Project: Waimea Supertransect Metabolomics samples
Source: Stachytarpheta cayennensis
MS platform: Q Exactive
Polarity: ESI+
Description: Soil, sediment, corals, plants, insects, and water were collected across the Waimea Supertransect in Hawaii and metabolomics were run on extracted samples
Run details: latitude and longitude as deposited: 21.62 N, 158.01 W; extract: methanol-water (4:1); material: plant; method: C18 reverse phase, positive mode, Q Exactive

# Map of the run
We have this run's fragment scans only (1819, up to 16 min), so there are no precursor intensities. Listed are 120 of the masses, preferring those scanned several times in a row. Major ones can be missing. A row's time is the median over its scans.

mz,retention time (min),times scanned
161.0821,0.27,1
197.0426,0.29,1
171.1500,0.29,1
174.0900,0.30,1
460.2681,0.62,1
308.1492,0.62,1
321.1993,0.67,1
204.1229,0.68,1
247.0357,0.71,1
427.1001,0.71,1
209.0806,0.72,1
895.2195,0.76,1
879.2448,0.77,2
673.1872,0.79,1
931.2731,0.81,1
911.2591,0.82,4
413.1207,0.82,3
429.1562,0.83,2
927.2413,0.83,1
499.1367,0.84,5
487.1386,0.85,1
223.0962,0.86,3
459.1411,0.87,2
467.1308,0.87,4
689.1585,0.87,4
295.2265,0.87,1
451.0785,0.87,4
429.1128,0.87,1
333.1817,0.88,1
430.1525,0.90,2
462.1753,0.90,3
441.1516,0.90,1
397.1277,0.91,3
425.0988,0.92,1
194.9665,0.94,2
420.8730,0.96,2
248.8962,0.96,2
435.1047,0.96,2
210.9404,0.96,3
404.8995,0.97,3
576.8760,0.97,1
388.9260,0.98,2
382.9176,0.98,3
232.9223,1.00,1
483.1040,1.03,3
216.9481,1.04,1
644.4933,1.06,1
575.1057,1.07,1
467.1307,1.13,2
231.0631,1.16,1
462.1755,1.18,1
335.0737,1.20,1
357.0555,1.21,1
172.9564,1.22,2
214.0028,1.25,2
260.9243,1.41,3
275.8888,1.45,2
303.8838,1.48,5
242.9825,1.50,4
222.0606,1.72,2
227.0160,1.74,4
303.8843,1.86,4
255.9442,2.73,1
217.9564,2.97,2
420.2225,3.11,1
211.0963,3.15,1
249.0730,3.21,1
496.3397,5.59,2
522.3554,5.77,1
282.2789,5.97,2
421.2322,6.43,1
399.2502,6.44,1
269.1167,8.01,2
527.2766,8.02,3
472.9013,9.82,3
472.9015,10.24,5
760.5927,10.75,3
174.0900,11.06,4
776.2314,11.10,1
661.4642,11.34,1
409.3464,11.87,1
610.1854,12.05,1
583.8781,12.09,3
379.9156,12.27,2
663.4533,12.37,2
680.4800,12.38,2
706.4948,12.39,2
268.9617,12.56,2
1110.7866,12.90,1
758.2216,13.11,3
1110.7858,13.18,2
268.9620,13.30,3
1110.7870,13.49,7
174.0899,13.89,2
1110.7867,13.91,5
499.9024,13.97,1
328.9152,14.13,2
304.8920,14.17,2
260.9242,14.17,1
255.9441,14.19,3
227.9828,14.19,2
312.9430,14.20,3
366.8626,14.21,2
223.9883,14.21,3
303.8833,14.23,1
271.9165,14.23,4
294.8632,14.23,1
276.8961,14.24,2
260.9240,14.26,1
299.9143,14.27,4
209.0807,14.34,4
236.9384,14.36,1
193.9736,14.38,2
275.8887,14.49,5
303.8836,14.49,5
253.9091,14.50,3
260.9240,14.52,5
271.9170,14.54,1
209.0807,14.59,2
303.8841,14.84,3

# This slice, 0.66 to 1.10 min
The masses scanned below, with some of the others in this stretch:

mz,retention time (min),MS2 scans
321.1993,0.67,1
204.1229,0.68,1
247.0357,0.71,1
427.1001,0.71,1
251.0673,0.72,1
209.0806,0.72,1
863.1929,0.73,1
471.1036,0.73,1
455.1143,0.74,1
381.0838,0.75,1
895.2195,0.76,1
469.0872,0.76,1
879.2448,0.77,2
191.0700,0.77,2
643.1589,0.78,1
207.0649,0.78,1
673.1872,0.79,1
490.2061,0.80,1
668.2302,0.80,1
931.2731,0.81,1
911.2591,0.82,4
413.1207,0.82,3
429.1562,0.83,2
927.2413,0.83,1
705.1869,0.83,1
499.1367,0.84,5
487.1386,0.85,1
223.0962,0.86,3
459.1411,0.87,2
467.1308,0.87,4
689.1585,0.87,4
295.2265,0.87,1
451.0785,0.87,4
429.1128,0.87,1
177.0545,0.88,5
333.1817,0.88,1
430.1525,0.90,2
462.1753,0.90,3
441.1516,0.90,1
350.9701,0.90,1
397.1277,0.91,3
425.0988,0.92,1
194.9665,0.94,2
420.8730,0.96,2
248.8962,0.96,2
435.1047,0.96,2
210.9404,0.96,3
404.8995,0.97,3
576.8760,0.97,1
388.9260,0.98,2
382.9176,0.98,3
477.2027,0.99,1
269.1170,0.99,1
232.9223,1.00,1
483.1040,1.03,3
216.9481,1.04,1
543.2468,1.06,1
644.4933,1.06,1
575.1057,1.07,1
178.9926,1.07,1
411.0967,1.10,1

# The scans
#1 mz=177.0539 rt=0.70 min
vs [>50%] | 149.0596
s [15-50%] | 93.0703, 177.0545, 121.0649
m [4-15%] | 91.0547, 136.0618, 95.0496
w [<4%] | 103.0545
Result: Ion formula C10H9O3+; adduct and structure open.
Peak assignments:
177.0545 C10H9O3+ (precursor)
149.0596 C9H9O2+ (loss of CO)
121.0649 C8H9O+ (loss of C2O2)
95.0496 C6H7O+ (loss of C4H2O2)
93.0703 C7H9+ (loss of C3O3)
91.0547 C7H7+ (loss of C3H2O3)

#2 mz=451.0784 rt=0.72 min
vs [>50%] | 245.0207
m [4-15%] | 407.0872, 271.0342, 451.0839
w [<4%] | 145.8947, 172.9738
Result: Ion formula C22H20KO8+; adduct and structure open. This ion alone may not settle the call.
Peak assignments:
451.0839 C22H20KO8+ (precursor)
245.0207 C11H10KO4+

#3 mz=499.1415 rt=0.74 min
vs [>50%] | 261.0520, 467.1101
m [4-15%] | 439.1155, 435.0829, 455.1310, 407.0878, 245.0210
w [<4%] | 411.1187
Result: Best ion formula, uncertain: C20H28NaO13+. This ion alone may not settle the call.

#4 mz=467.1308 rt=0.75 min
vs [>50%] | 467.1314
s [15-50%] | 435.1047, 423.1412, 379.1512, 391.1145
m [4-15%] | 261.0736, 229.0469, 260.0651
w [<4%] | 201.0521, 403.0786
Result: Ion formula C23H24NaO9+; adduct and structure open. Possibly formed in the source.
Peak assignments:
467.1314 C23H24NaO9+ (precursor)
435.1047 C22H20NaO8+ (loss of CH4O)
423.1412 C22H24NaO7+ (loss of CO2)
379.1512 C21H24NaO5+ (loss of C2O4)
261.0736 C12H14NaO5+
229.0469 C11H10NaO4+
201.0521 C10H10NaO3+

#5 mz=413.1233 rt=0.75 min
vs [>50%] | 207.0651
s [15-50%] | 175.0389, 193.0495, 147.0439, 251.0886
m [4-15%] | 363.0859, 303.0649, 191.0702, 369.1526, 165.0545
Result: Ion formula C22H21O8+; adduct and structure open.
Peak assignments:
363.0859 C21H15O6+
303.0649 C19H11O4+
207.0651 C11H11O4+
193.0495 C10H9O4+
191.0702 C11H11O3+
175.0389 C10H7O3+
165.0545 C9H9O3+
147.0439 C9H7O2+

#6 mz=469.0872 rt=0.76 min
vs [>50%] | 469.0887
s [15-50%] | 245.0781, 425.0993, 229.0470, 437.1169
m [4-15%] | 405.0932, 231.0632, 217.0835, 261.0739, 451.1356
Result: Losses from the precursor: CO2 to 425.0993. No confident formula. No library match.

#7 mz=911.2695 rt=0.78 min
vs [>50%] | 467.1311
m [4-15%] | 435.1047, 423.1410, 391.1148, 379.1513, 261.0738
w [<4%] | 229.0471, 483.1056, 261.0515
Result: Best ion formula, uncertain: C46H48NaO18+.
Peak assignments:
467.1311 C23H24NaO9+
435.1047 C22H20NaO8+
423.1410 C22H24NaO7+
391.1148 C21H20NaO6+
379.1513 C21H24NaO5+
261.0738 C12H14NaO5+

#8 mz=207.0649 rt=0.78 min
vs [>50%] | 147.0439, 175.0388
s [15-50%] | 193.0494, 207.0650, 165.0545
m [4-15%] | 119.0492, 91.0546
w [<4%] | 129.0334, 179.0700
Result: Ion formula C11H11O4+; adduct and structure open.
Peak assignments:
207.0650 C11H11O4+ (precursor)
193.0494 C10H9O4+ (loss of CH2)
175.0388 C10H7O3+ (loss of CH4O)
165.0545 C9H9O3+ (loss of C2H2O)
147.0439 C9H7O2+ (loss of C2H4O2)
119.0492 C8H7O+ (loss of C3H4O3)
91.0546 C7H7+

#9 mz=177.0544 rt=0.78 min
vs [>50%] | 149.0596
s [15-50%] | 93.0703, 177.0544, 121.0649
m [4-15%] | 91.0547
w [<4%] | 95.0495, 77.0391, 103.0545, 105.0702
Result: Ion formula C10H9O3+; adduct and structure open. Likely class: Benzofurans.
Peak assignments:
177.0544 C10H9O3+ (precursor)
149.0596 C9H9O2+ (loss of CO)
121.0649 C8H9O+ (loss of C2O2)
93.0703 C7H9+ (loss of C3O3)
91.0547 C7H7+ (loss of C3H2O3)

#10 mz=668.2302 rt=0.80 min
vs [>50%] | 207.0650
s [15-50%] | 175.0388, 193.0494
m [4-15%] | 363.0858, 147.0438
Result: Best ion formula, uncertain: C34H38NO13+.
Peak assignments:
363.0858 C21H15O6+
207.0650 C11H11O4+
193.0494 C10H9O4+
175.0388 C10H7O3+
147.0438 C9H7O2+

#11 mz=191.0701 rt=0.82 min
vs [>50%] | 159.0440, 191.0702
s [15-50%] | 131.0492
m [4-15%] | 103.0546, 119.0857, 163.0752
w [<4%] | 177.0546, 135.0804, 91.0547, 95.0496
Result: Ion formula C11H11O3+; adduct and structure open.
Peak assignments:
191.0702 C11H11O3+ (precursor)
163.0752 C10H11O2+ (loss of CO)
159.0440 C10H7O2+ (loss of CH4O)
131.0492 C9H7O+ (loss of C2H4O2)
119.0857 C9H11+ (loss of C2O3)
103.0546 C8H7+ (loss of C3H4O3)

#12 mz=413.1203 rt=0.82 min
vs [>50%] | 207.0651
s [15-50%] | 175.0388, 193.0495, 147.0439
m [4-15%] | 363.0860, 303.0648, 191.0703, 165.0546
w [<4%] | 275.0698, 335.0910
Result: Best ion formula, uncertain: C22H21O8+.
Peak assignments:
363.0860 C21H15O6+
303.0648 C19H11O4+
207.0651 C11H11O4+
193.0495 C10H9O4+
191.0703 C11H11O3+
175.0388 C10H7O3+
165.0546 C9H9O3+
147.0439 C9H7O2+

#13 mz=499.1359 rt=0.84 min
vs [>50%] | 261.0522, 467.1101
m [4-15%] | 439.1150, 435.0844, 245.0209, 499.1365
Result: Losses from the precursor: CH4O to 467.1101, C2H4O2 to 439.1150. Formula candidates: C27H24NaO8+ 0.60. Top candidate: [M+Na]+ of C27H24O8. If C27H24NaO8+: peaks explained: 467.1101 C26H20NaO7+, 439.1150 C25H20NaO6+, 261.0522 C15H10NaO3+. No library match.

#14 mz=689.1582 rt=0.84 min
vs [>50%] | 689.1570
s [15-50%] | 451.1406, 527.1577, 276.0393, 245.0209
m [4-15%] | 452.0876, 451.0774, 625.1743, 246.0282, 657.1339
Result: Losses from the precursor: CH4O to 657.1339. No confident formula. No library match.

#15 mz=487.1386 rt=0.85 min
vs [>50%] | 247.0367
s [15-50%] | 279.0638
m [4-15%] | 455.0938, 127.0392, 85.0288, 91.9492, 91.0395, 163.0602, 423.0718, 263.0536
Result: No confident formula. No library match.

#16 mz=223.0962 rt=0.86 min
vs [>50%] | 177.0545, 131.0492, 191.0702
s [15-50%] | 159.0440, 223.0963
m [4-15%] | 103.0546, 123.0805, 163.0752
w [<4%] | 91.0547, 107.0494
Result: Ion formula C12H15O4+; adduct and structure open.
Peak assignments:
223.0963 C12H15O4+ (precursor)
191.0702 C11H11O3+ (loss of CH4O)
177.0545 C10H9O3+ (loss of C2H6O)
163.0752 C10H11O2+ (loss of C2H4O2)
159.0440 C10H7O2+
131.0492 C9H7O+ (loss of C3H8O3)
123.0805 C8H11O+
103.0546 C8H7+

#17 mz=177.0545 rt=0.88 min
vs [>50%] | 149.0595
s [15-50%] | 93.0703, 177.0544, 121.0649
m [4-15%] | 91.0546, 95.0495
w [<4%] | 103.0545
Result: Ion formula C10H9O3+; adduct and structure open.
Peak assignments:
177.0544 C10H9O3+ (precursor)
149.0595 C9H9O2+ (loss of CO)
121.0649 C8H9O+ (loss of C2O2)
95.0495 C6H7O+ (loss of C4H2O2)
93.0703 C7H9+ (loss of C3O3)
91.0546 C7H7+ (loss of C3H2O3)

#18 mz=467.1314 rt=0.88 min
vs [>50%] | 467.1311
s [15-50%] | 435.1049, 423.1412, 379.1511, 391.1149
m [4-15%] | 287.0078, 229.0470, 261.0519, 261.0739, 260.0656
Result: C23H24NaO9+; most likely C23H24O9 as [M+Na]+. No structure assigned.
Peak assignments:
467.1311 C23H24NaO9+ (precursor)
435.1049 C22H20NaO8+ (loss of CH4O)
423.1412 C22H24NaO7+ (loss of CO2)
391.1149 C21H20NaO6+ (loss of C2H4O3)
379.1511 C21H24NaO5+ (loss of C2O4)
261.0739 C12H14NaO5+
261.0519 C15H10NaO3+
260.0656 C12H13NaO5+•
229.0470 C11H10NaO4+

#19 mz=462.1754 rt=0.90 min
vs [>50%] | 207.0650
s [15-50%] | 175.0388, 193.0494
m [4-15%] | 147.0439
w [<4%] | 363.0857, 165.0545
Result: Appears at about the same time as scan 18, and the two masses fit one molecule, C23H24O9, as [M+Na]+ there and [M+NH4]+ here. The ion is then C23H28NO9+.
Peak assignments:
207.0650 C11H11O4+
193.0494 C10H9O4+
175.0388 C10H7O3+
147.0439 C9H7O2+

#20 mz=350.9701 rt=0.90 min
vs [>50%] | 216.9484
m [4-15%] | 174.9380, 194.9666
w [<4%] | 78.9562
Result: Reads as inorganic or metal-containing ion.

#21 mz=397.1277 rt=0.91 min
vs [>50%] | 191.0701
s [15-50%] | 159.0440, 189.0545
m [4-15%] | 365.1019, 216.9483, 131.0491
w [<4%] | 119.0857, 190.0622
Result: Ion formula C22H21O7+; adduct and structure open.
Peak assignments:
365.1019 C21H17O6+ (loss of CH4O)
191.0701 C11H11O3+
189.0545 C11H9O3+
159.0440 C10H7O2+
131.0491 C9H7O+

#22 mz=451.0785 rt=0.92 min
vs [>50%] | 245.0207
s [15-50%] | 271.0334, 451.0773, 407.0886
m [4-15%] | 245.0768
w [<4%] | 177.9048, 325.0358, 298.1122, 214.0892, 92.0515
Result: Best ion formula, uncertain: C22H20KO8+. This ion alone may not settle the call.
Peak assignments:
451.0773 C22H20KO8+ (precursor)
245.0207 C11H10KO4+

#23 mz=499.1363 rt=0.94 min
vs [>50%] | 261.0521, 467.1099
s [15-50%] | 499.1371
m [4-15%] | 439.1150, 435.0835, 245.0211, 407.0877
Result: Formula candidates: C27H24NaO8+ 0.47. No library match.

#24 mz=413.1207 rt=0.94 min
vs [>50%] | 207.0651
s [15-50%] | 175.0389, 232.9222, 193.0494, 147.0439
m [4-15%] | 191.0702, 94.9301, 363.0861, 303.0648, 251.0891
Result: Best ion formula, uncertain: C22H21O8+.
Peak assignments:
363.0861 C21H15O6+
303.0648 C19H11O4+
207.0651 C11H11O4+
193.0494 C10H9O4+
191.0702 C11H11O3+
175.0389 C10H7O3+
147.0439 C9H7O2+

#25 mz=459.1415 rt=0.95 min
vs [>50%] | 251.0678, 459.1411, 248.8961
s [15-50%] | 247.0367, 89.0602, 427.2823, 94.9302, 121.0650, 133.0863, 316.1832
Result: Best ion formula, uncertain: C25H24NaO7+.
Peak assignments:
459.1411 C25H24NaO7+ (precursor)
251.0678 C14H12NaO3+
247.0367 C14H8NaO3+
121.0650 C8H9O+

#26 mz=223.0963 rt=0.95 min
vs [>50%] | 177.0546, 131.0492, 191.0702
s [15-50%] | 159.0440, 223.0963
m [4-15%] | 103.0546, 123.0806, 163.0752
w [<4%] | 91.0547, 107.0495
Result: Ion formula C12H15O4+; adduct and structure open.
Peak assignments:
223.0963 C12H15O4+ (precursor)
191.0702 C11H11O3+ (loss of CH4O)
177.0546 C10H9O3+ (loss of C2H6O)
163.0752 C10H11O2+ (loss of C2H4O2)
159.0440 C10H7O2+
131.0492 C9H7O+ (loss of C3H8O3)
123.0806 C8H11O+
103.0546 C8H7+

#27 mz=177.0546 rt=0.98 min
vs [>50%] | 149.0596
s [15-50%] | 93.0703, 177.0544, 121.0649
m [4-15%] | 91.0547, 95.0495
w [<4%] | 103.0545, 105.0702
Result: Ion formula C10H9O3+; adduct and structure open. Likely class: Benzofurans.
Peak assignments:
177.0544 C10H9O3+ (precursor)
149.0596 C9H9O2+ (loss of CO)
121.0649 C8H9O+ (loss of C2O2)
95.0495 C6H7O+ (loss of C4H2O2)
93.0703 C7H9+ (loss of C3O3)
91.0547 C7H7+ (loss of C3H2O3)

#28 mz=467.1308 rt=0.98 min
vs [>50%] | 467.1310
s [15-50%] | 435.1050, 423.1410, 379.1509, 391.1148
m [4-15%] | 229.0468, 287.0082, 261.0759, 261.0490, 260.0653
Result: C23H24NaO9+; most likely C23H24O9 as [M+Na]+. No structure assigned.
Peak assignments:
467.1310 C23H24NaO9+ (precursor)
435.1050 C22H20NaO8+ (loss of CH4O)
423.1410 C22H24NaO7+ (loss of CO2)
391.1148 C21H20NaO6+ (loss of C2H4O3)
261.0759 C14H13O5+
260.0653 C12H13NaO5+•
229.0468 C11H10NaO4+

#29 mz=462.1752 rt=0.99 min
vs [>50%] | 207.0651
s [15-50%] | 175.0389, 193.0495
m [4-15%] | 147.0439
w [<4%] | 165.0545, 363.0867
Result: Elutes with scan 18, and the two masses fit one molecule, C23H24O9, as [M+Na]+ there and [M+NH4]+ here. The ion is then C23H28NO9+.
Peak assignments:
207.0651 C11H11O4+
193.0495 C10H9O4+
175.0389 C10H7O3+
147.0439 C9H7O2+

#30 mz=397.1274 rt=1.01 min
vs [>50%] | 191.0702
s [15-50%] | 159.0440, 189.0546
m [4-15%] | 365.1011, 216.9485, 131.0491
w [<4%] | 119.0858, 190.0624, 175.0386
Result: Ion formula C22H21O7+; adduct and structure open.
Peak assignments:
191.0702 C11H11O3+
189.0546 C11H9O3+
159.0440 C10H7O2+
131.0491 C9H7O+

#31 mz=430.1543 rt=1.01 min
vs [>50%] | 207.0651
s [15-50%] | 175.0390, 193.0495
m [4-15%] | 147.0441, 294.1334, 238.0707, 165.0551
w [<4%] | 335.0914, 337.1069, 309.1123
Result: No confident formula. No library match.

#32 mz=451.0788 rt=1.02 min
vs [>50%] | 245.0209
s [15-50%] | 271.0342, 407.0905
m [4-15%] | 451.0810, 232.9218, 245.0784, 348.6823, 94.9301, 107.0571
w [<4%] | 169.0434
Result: Losses from the precursor: CO2 to 407.0905. No confident formula. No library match.

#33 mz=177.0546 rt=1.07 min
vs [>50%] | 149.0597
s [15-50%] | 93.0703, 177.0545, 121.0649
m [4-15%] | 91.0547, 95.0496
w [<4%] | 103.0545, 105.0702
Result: Ion formula C10H9O3+; adduct and structure open.
Peak assignments:
177.0545 C10H9O3+ (precursor)
149.0597 C9H9O2+ (loss of CO)
121.0649 C8H9O+ (loss of C2O2)
95.0496 C6H7O+ (loss of C4H2O2)
93.0703 C7H9+ (loss of C3O3)
91.0547 C7H7+ (loss of C3H2O3)

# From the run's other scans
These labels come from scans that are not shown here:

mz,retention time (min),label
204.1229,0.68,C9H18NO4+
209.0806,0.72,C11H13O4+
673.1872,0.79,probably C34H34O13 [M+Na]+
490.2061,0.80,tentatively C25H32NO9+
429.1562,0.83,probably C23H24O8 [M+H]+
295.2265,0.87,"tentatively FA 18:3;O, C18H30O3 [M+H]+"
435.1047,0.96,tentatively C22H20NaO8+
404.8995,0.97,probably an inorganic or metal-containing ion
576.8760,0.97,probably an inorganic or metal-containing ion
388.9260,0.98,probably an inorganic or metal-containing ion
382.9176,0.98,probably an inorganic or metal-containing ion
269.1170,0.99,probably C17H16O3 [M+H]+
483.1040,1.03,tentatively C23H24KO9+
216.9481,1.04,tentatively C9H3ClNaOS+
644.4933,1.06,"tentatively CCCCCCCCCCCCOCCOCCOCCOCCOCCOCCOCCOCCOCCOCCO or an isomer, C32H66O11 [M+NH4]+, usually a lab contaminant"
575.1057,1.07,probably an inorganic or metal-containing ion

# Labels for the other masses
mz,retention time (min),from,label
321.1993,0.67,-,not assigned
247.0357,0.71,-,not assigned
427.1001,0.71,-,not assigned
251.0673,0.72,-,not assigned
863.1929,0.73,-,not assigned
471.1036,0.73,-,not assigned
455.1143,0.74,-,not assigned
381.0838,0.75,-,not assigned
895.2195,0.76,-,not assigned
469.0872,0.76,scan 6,not assigned
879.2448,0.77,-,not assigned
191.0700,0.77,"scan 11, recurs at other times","C11H11O3+ (perhaps background, or a peak's tail)"
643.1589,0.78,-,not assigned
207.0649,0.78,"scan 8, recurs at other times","C11H11O4+ (perhaps background, or a peak's tail)"
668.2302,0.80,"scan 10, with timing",probably [M+NH4]+ of the molecule that gives 673.1872 (C34H34O13)
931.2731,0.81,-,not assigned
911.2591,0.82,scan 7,tentatively C46H48NaO18+
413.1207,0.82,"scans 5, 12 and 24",C22H21O8+
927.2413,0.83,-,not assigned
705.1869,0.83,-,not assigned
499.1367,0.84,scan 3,tentatively C20H28NaO13+
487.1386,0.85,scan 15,not assigned
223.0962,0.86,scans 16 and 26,C12H15O4+
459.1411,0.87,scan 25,tentatively C25H24NaO7+
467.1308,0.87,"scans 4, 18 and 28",probably C23H24O9 [M+Na]+
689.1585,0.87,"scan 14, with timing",probably [M+K]+ of the molecule that gives 673.1872 (C34H34O13)
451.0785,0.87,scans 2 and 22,probably C22H20KO8+
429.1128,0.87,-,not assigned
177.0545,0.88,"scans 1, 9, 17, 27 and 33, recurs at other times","C10H9O3+ (perhaps background, or a peak's tail)"
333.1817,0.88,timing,probably [M+K]+ of the molecule that gives 295.2265 (tentatively FA 18:3;O)
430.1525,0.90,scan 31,not assigned
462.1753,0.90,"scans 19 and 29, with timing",probably [M+NH4]+ of the molecule that gives 467.1308 (C23H24O9)
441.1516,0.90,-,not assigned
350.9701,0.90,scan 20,probably an inorganic or metal-containing ion
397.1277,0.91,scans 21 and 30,C22H21O7+
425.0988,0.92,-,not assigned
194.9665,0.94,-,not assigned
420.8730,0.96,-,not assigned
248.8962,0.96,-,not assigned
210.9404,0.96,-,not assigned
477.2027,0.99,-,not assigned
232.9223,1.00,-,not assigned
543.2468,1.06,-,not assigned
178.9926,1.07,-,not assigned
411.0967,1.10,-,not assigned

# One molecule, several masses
- At 0.79 min, 3 masses probably come from one molecule, C34H34O13: 673.1872 [M+Na]+, 668.2302 [M+NH4]+ and 689.1585 [M+K]+.
- At 0.87 min, 2 masses probably come from one molecule, C23H24O9: 467.1308 [M+Na]+ and 462.1753 [M+NH4]+.
- At 0.87 min, 2 masses probably come from one molecule, tentatively FA 18:3;O (C18H30O3): 295.2265 [M+H]+ and 333.1817 [M+K]+.